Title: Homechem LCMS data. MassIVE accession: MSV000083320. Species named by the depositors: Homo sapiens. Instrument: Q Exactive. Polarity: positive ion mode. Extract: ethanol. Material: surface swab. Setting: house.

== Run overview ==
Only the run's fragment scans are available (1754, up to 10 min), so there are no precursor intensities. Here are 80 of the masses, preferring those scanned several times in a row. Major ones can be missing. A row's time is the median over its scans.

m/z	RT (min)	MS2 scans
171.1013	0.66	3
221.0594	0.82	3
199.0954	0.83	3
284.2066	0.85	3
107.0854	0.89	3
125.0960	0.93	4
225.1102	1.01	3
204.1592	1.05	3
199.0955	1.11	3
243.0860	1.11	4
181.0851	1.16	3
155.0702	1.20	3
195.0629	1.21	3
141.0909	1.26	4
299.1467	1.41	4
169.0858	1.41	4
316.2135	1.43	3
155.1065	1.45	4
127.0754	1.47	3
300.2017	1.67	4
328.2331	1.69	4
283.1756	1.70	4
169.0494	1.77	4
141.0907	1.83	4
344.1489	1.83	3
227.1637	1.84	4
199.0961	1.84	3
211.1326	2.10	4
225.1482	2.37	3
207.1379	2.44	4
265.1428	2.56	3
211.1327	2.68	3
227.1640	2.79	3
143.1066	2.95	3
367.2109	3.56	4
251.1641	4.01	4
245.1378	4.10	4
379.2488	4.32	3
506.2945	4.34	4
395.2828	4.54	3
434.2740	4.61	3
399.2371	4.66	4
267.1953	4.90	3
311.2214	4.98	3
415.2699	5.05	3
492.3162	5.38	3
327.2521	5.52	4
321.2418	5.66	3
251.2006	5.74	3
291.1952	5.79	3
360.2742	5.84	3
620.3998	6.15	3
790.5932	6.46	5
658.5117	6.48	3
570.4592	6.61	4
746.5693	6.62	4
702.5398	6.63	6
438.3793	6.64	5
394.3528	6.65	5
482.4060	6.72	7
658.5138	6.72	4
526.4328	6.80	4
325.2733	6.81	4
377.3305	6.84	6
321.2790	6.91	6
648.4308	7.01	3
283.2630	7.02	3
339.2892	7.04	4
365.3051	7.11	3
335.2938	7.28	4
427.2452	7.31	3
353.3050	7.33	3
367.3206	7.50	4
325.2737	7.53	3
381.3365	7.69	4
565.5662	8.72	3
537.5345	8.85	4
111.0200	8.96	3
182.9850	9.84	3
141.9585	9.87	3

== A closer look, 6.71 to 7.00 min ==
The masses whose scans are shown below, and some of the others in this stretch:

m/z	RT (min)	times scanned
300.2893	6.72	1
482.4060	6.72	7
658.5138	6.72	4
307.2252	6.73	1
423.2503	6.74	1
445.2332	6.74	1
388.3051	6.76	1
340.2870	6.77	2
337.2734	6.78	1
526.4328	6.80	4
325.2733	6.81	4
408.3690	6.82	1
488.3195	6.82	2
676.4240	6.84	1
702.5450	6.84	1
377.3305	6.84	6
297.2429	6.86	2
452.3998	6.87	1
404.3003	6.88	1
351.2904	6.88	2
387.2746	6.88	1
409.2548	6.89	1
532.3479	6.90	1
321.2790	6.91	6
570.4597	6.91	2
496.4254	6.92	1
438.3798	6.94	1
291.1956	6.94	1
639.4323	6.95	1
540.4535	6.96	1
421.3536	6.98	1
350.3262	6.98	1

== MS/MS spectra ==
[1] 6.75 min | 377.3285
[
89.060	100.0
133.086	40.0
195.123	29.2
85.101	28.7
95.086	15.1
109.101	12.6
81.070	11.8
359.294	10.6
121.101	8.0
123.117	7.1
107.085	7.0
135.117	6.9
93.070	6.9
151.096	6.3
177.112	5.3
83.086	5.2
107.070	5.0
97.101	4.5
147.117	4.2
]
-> Tentatively 2-[2-[2-(2-tridecoxyethoxy)ethoxy]ethoxy]ethanol, CCCCCCCCCCCCCOCCOCCOCCOCCO or a related isomer (C21H44O5, [M+H]+). Confidence 0.60. Likely class: Organooxygen compounds.
Fragment ions:
  195.123: C8H19O5+ (C13H26 lost)
  151.096: C6H15O4+
  147.117: C11H15+
  135.117: C10H15+
  123.117: C9H15+
  109.101: C8H13+
  107.085: C8H11+
  107.070: C4H11O3+
  97.101: C7H13+
  95.086: C7H11+
  93.070: C7H9+
  85.101: C6H13+
  83.086: C6H11+
  81.070: C6H9+

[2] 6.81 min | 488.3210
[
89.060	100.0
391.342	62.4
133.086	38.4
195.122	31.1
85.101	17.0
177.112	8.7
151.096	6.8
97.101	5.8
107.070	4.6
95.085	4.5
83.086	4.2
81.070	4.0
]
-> Small ions: 97.101 C7H13+, 89.060 C4H9O2+, 85.101 C6H13+. Possible markers: 89.060 (polyethylene glycol unit).

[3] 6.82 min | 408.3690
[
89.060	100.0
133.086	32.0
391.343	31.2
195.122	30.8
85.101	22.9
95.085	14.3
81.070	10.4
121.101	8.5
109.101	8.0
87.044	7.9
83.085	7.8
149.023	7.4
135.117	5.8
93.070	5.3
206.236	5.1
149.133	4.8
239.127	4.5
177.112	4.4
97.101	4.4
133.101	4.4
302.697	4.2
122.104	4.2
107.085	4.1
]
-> Tentatively 2-[2-[2-(2-tetradecoxyethoxy)ethoxy]ethoxy]ethanol, CCCCCCCCCCCCCCOCCOCCOCCOCCO or a related isomer (C22H46O5, [M+NH4]+). Confidence 0.66.
Fragment ions:
  391.343: C22H47O5+ (NH3 lost)
  195.122: C8H19O5+
  149.133: C11H17+
  135.117: C10H15+
  109.101: C8H13+
  107.085: C8H11+
  97.101: C7H13+
  95.085: C7H11+
  93.070: C7H9+
  87.044: C4H7O2+
  85.101: C6H13+
  83.085: C6H11+
  81.070: C6H9+

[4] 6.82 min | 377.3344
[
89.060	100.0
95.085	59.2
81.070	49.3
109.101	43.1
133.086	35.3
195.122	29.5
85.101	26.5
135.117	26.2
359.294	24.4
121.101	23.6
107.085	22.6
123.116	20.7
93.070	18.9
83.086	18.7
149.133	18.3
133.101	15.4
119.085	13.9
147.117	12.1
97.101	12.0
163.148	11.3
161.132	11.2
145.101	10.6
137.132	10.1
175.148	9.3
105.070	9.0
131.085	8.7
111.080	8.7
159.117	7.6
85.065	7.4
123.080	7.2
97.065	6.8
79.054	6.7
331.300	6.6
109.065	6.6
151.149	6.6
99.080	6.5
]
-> Small ions: 163.148 C12H19+, 161.132 C12H17+, 159.117 C12H15+, 149.133 C11H17+, 147.117 C11H15+, 145.101 C11H13+, 137.132 C10H17+, 135.117 C10H15+, 131.085 C10H11+, 123.116 C9H15+, 119.085 C9H11+, 109.101 C8H13+, 107.085 C8H11+, 105.070 C8H9+, 99.080 C6H11O+, 97.101 C7H13+, 97.065 C6H9O+, 95.085 C7H11+, 93.070 C7H9+, 89.060 C4H9O2+, 85.101 C6H13+, 85.065 C5H9O+, 83.086 C6H11+, 81.070 C6H9+, 79.054 C6H7+. Possible markers: 89.060 (polyethylene glycol unit).

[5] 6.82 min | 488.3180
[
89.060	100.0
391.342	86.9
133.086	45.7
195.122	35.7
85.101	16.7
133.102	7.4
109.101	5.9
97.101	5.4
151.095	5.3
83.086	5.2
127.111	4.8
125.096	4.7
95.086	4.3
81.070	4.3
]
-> Small ions: 109.101 C8H13+, 97.101 C7H13+, 89.060 C4H9O2+, 85.101 C6H13+, 83.086 C6H11+. Possible markers: 89.060 (polyethylene glycol unit).

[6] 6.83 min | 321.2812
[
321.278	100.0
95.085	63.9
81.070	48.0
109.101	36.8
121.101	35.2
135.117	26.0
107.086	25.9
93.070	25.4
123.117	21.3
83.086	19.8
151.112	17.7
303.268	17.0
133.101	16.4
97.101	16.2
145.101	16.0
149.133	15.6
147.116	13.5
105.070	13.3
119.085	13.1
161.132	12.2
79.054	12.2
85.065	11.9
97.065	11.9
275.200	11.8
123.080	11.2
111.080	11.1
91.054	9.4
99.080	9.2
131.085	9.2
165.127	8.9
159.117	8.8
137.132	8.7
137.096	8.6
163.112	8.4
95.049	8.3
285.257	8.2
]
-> Small ions: 119.085 C9H11+, 109.101 C8H13+, 107.086 C8H11+, 105.070 C8H9+, 99.080 C6H11O+, 97.101 C7H13+, 95.085 C7H11+, 95.049 C6H7O+, 93.070 C7H9+, 91.054 C7H7+, 85.065 C5H9O+, 83.086 C6H11+, 81.070 C6H9+, 79.054 C6H7+.

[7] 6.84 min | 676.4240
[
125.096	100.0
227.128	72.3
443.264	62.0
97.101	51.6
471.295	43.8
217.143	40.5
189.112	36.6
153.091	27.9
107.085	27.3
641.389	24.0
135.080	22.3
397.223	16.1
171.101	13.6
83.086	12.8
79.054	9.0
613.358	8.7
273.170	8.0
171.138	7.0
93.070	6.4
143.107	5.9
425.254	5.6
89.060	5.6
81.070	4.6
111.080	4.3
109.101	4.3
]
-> Likely formula C34H58O12 ([M+NH4]+, ion C34H62NO12+). Confidence 0.77.
Fragment ions:
  641.389: C34H57O11+ (H2O + NH3 lost)
  613.358: C32H53O11+
  471.295: C25H43O8+
  443.264: C23H39O8+
  425.254: C23H37O7+
  397.223: C21H33O7+
  273.170: C14H25O5+
  227.128: C12H19O4+
  217.143: C11H21O4+
  189.112: C9H17O4+
  171.138: C10H19O2+
  171.101: C9H15O3+
  153.091: C9H13O2+
  143.107: C8H15O2+
  111.080: C7H11O+
  109.101: C8H13+
  107.085: C8H11+
  97.101: C7H13+
  93.070: C7H9+
  89.060: C4H9O2+
  83.086: C6H11+
  81.070: C6H9+
  79.054: C6H7+

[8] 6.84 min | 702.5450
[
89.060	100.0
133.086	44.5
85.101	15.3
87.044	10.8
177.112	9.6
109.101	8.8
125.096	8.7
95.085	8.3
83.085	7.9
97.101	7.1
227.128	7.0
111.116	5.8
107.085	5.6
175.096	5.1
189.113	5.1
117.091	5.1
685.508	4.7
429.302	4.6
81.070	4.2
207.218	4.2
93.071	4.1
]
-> Small ions: 117.091 C6H13O2+, 111.116 C8H15+, 109.101 C8H13+, 107.085 C8H11+, 97.101 C7H13+, 95.085 C7H11+, 89.060 C4H9O2+, 87.044 C4H7O2+, 85.101 C6H13+, 83.085 C6H11+. Possible markers: 89.060 (polyethylene glycol unit).

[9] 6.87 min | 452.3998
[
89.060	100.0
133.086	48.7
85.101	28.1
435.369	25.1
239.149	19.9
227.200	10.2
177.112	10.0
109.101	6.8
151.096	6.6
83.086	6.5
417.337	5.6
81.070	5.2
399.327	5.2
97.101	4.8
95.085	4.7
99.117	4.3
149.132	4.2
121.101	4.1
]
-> Small ions: 109.101 C8H13+, 89.060 C4H9O2+, 85.101 C6H13+, 83.086 C6H11+, 81.070 C6H9+. Possible markers: 89.060 (polyethylene glycol unit).

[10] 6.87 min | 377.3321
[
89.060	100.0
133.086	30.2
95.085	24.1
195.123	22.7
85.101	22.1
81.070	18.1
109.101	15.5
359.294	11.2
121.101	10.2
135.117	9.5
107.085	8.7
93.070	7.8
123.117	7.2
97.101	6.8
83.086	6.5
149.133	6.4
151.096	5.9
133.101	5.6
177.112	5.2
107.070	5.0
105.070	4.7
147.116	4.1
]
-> Small ions: 149.133 C11H17+, 135.117 C10H15+, 123.117 C9H15+, 109.101 C8H13+, 107.085 C8H11+, 107.070 C4H11O3+, 97.101 C7H13+, 95.085 C7H11+, 93.070 C7H9+, 89.060 C4H9O2+, 85.101 C6H13+, 83.086 C6H11+, 81.070 C6H9+. Possible markers: 89.060 (polyethylene glycol unit).

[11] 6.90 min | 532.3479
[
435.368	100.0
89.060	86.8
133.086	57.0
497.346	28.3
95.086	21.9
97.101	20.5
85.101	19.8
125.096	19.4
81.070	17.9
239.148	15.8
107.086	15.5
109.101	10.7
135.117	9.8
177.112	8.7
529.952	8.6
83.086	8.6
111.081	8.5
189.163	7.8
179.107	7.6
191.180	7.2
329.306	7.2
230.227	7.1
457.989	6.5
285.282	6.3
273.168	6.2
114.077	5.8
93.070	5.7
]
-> Likely formula C24H50O9S ([M+NH4]+, ion C24H54NO9S+). This scan alone may not settle the call. Confidence 0.76.
Fragment ions:
  435.368: C24H51O6+ (H3NO3S lost)
  329.306: C20H41O3+
  273.168: C18H25S+
  239.148: C10H23O6+
  191.180: C14H23+
  179.107: C11H15O2+
  177.112: C8H17O4+
  135.117: C10H15+
  111.081: C7H11O+
  109.101: C8H13+
  107.086: C8H11+
  97.101: C7H13+
  95.086: C7H11+
  93.070: C7H9+
  89.060: C4H9O2+
  85.101: C6H13+
  83.086: C6H11+
  81.070: C6H9+
Structure candidates for C24H50O9S [M+NH4]+, most likely first:
  CCCCCCCCCCCCCCOCCOCCOCCOCCOCCOS(=O)(=O)O (0.41)
  not listed (0.59)

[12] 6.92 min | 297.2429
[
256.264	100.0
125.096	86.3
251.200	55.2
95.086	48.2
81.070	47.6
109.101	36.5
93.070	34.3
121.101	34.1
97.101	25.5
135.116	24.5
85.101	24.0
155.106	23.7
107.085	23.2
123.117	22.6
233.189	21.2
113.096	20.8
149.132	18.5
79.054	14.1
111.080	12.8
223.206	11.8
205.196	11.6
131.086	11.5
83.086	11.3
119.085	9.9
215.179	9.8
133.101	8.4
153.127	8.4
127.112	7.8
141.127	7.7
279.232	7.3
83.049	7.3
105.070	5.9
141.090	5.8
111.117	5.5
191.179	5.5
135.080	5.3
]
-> Ion formula probably C18H33O3+. Confidence 0.77.
Fragment ions:
  279.232: C18H31O2+ (H2O lost)
  251.200: C16H27O2+ (C2H6O lost)
  233.189: C16H25O+
  223.206: C15H27O+ (C3H6O2 lost)
  215.179: C16H23+
  205.196: C15H25+ (C3H8O3 lost)
  191.179: C14H23+ (C4H10O3 lost)
  155.106: C9H15O2+ (C9H18O lost)
  153.127: C10H17O+ (C8H16O2 lost)
  149.132: C11H17+ (C7H16O3 lost)
  141.127: C9H17O+ (C9H16O2 lost)
  135.116: C10H15+ (C8H18O3 lost)
  131.086: C10H11+
  127.112: C8H15O+ (C10H18O2 lost)
  123.117: C9H15+ (C9H18O3 lost)
  119.085: C9H11+
  113.096: C7H13O+ (C11H20O2 lost)
  111.117: C8H15+ (C10H18O3 lost)
  111.080: C7H11O+ (C11H22O2 lost)
  109.101: C8H13+ (C10H20O3 lost)
  107.085: C8H11+ (C10H22O3 lost)
  105.070: C8H9+
  97.101: C7H13+
  95.086: C7H11+
  93.070: C7H9+
  85.101: C6H13+
  83.086: C6H11+
  83.049: C5H7O+
  81.070: C6H9+
  79.054: C6H7+

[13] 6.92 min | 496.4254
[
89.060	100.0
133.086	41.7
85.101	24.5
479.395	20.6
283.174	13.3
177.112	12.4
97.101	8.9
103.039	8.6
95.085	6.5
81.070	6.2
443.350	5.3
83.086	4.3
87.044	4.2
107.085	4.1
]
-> Small ions: 103.039 C4H7O3+, 97.101 C7H13+, 95.085 C7H11+, 89.060 C4H9O2+, 85.101 C6H13+, 81.070 C6H9+. Possible markers: 89.060 (polyethylene glycol unit).

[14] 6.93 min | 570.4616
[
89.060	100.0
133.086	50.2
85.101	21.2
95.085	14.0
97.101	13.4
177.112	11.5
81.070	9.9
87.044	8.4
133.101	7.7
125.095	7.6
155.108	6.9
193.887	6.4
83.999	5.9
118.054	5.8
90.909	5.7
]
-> Small ions: 97.101 C7H13+, 95.085 C7H11+, 89.060 C4H9O2+, 87.044 C4H7O2+, 85.101 C6H13+, 81.070 C6H9+. Possible markers: 89.060 (polyethylene glycol unit).

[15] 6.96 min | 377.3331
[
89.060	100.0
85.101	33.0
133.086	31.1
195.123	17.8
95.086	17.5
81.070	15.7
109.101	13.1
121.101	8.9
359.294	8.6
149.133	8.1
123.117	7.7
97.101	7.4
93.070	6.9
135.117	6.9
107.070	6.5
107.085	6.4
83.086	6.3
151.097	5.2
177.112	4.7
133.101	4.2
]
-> Small ions: 149.133 C11H17+, 135.117 C10H15+, 123.117 C9H15+, 109.101 C8H13+, 107.085 C8H11+, 107.070 C4H11O3+, 97.101 C7H13+, 95.086 C7H11+, 93.070 C7H9+, 89.060 C4H9O2+, 85.101 C6H13+, 83.086 C6H11+, 81.070 C6H9+. Possible markers: 89.060 (polyethylene glycol unit).

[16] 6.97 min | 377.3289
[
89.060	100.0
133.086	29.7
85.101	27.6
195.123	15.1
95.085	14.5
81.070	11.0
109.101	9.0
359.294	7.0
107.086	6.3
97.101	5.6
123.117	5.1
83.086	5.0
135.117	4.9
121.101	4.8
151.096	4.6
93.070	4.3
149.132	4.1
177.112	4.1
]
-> Small ions: 123.117 C9H15+, 109.101 C8H13+, 107.086 C8H11+, 97.101 C7H13+, 95.085 C7H11+, 89.060 C4H9O2+, 85.101 C6H13+, 83.086 C6H11+, 81.070 C6H9+. Possible markers: 89.060 (polyethylene glycol unit).

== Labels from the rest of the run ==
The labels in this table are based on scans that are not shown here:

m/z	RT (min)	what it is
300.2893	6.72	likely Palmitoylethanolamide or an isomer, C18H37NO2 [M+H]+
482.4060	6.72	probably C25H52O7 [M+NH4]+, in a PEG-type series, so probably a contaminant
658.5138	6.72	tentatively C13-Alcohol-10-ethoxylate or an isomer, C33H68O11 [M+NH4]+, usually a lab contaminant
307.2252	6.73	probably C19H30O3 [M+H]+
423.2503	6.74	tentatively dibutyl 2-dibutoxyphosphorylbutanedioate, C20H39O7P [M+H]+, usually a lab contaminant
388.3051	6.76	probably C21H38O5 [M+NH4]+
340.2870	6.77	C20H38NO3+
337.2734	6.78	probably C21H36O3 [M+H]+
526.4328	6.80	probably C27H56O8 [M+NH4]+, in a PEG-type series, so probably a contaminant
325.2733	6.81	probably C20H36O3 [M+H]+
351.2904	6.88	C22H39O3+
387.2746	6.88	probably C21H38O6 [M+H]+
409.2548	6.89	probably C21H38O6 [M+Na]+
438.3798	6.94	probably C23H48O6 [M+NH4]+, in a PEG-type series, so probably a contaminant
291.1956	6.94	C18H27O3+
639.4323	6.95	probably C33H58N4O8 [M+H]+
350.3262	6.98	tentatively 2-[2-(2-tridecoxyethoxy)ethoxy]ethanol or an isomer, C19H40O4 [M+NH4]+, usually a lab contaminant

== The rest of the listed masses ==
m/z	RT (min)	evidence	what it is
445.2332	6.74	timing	probably [M+Na]+ of the molecule that gives 423.2503 (tentatively dibutyl 2-dibutoxyphosphorylbutanedioate), usually a lab contaminant
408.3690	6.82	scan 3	tentatively 2-[2-[2-(2-tetradecoxyethoxy)ethoxy]ethoxy]ethanol or an isomer, C22H46O5 [M+NH4]+, usually a lab contaminant
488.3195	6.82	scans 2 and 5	no label
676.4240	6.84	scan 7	probably C34H58O12 [M+NH4]+
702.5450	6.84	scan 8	no label
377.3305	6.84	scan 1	tentatively 2-[2-[2-(2-tridecoxyethoxy)ethoxy]ethoxy]ethanol or an isomer, C21H44O5 [M+H]+, usually a lab contaminant
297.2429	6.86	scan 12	tentatively C18H33O3+
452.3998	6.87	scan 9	no label
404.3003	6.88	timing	probably [M+NH4]+ of the molecule that gives 387.2746 (C21H38O6)
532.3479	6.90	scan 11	probably C24H50O9S [M+NH4]+
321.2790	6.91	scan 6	no label
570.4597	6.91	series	likely a PEG-type polymer or detergent, one of a series with steps of C2H4O
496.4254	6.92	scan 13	no label
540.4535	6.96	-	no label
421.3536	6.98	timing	probably [M+H]+ of the molecule that gives 438.3798 (C23H48O6), in a PEG-type series, so probably a contaminant

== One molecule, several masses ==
- At 6.74 min, 2 masses probably come from one molecule, tentatively dibutyl 2-dibutoxyphosphorylbutanedioate (C20H39O7P), usually a lab contaminant: 423.2503 [M+H]+ and 445.2332 [M+Na]+.
- At 6.88 min, 2 masses probably come from one molecule, C21H38O6: 387.2746 [M+H]+ and 404.3003 [M+NH4]+.
- At 6.94 min, 2 masses probably come from one molecule, C23H48O6, in a PEG-type series, so probably a contaminant: 438.3798 [M+NH4]+ and 421.3536 [M+H]+.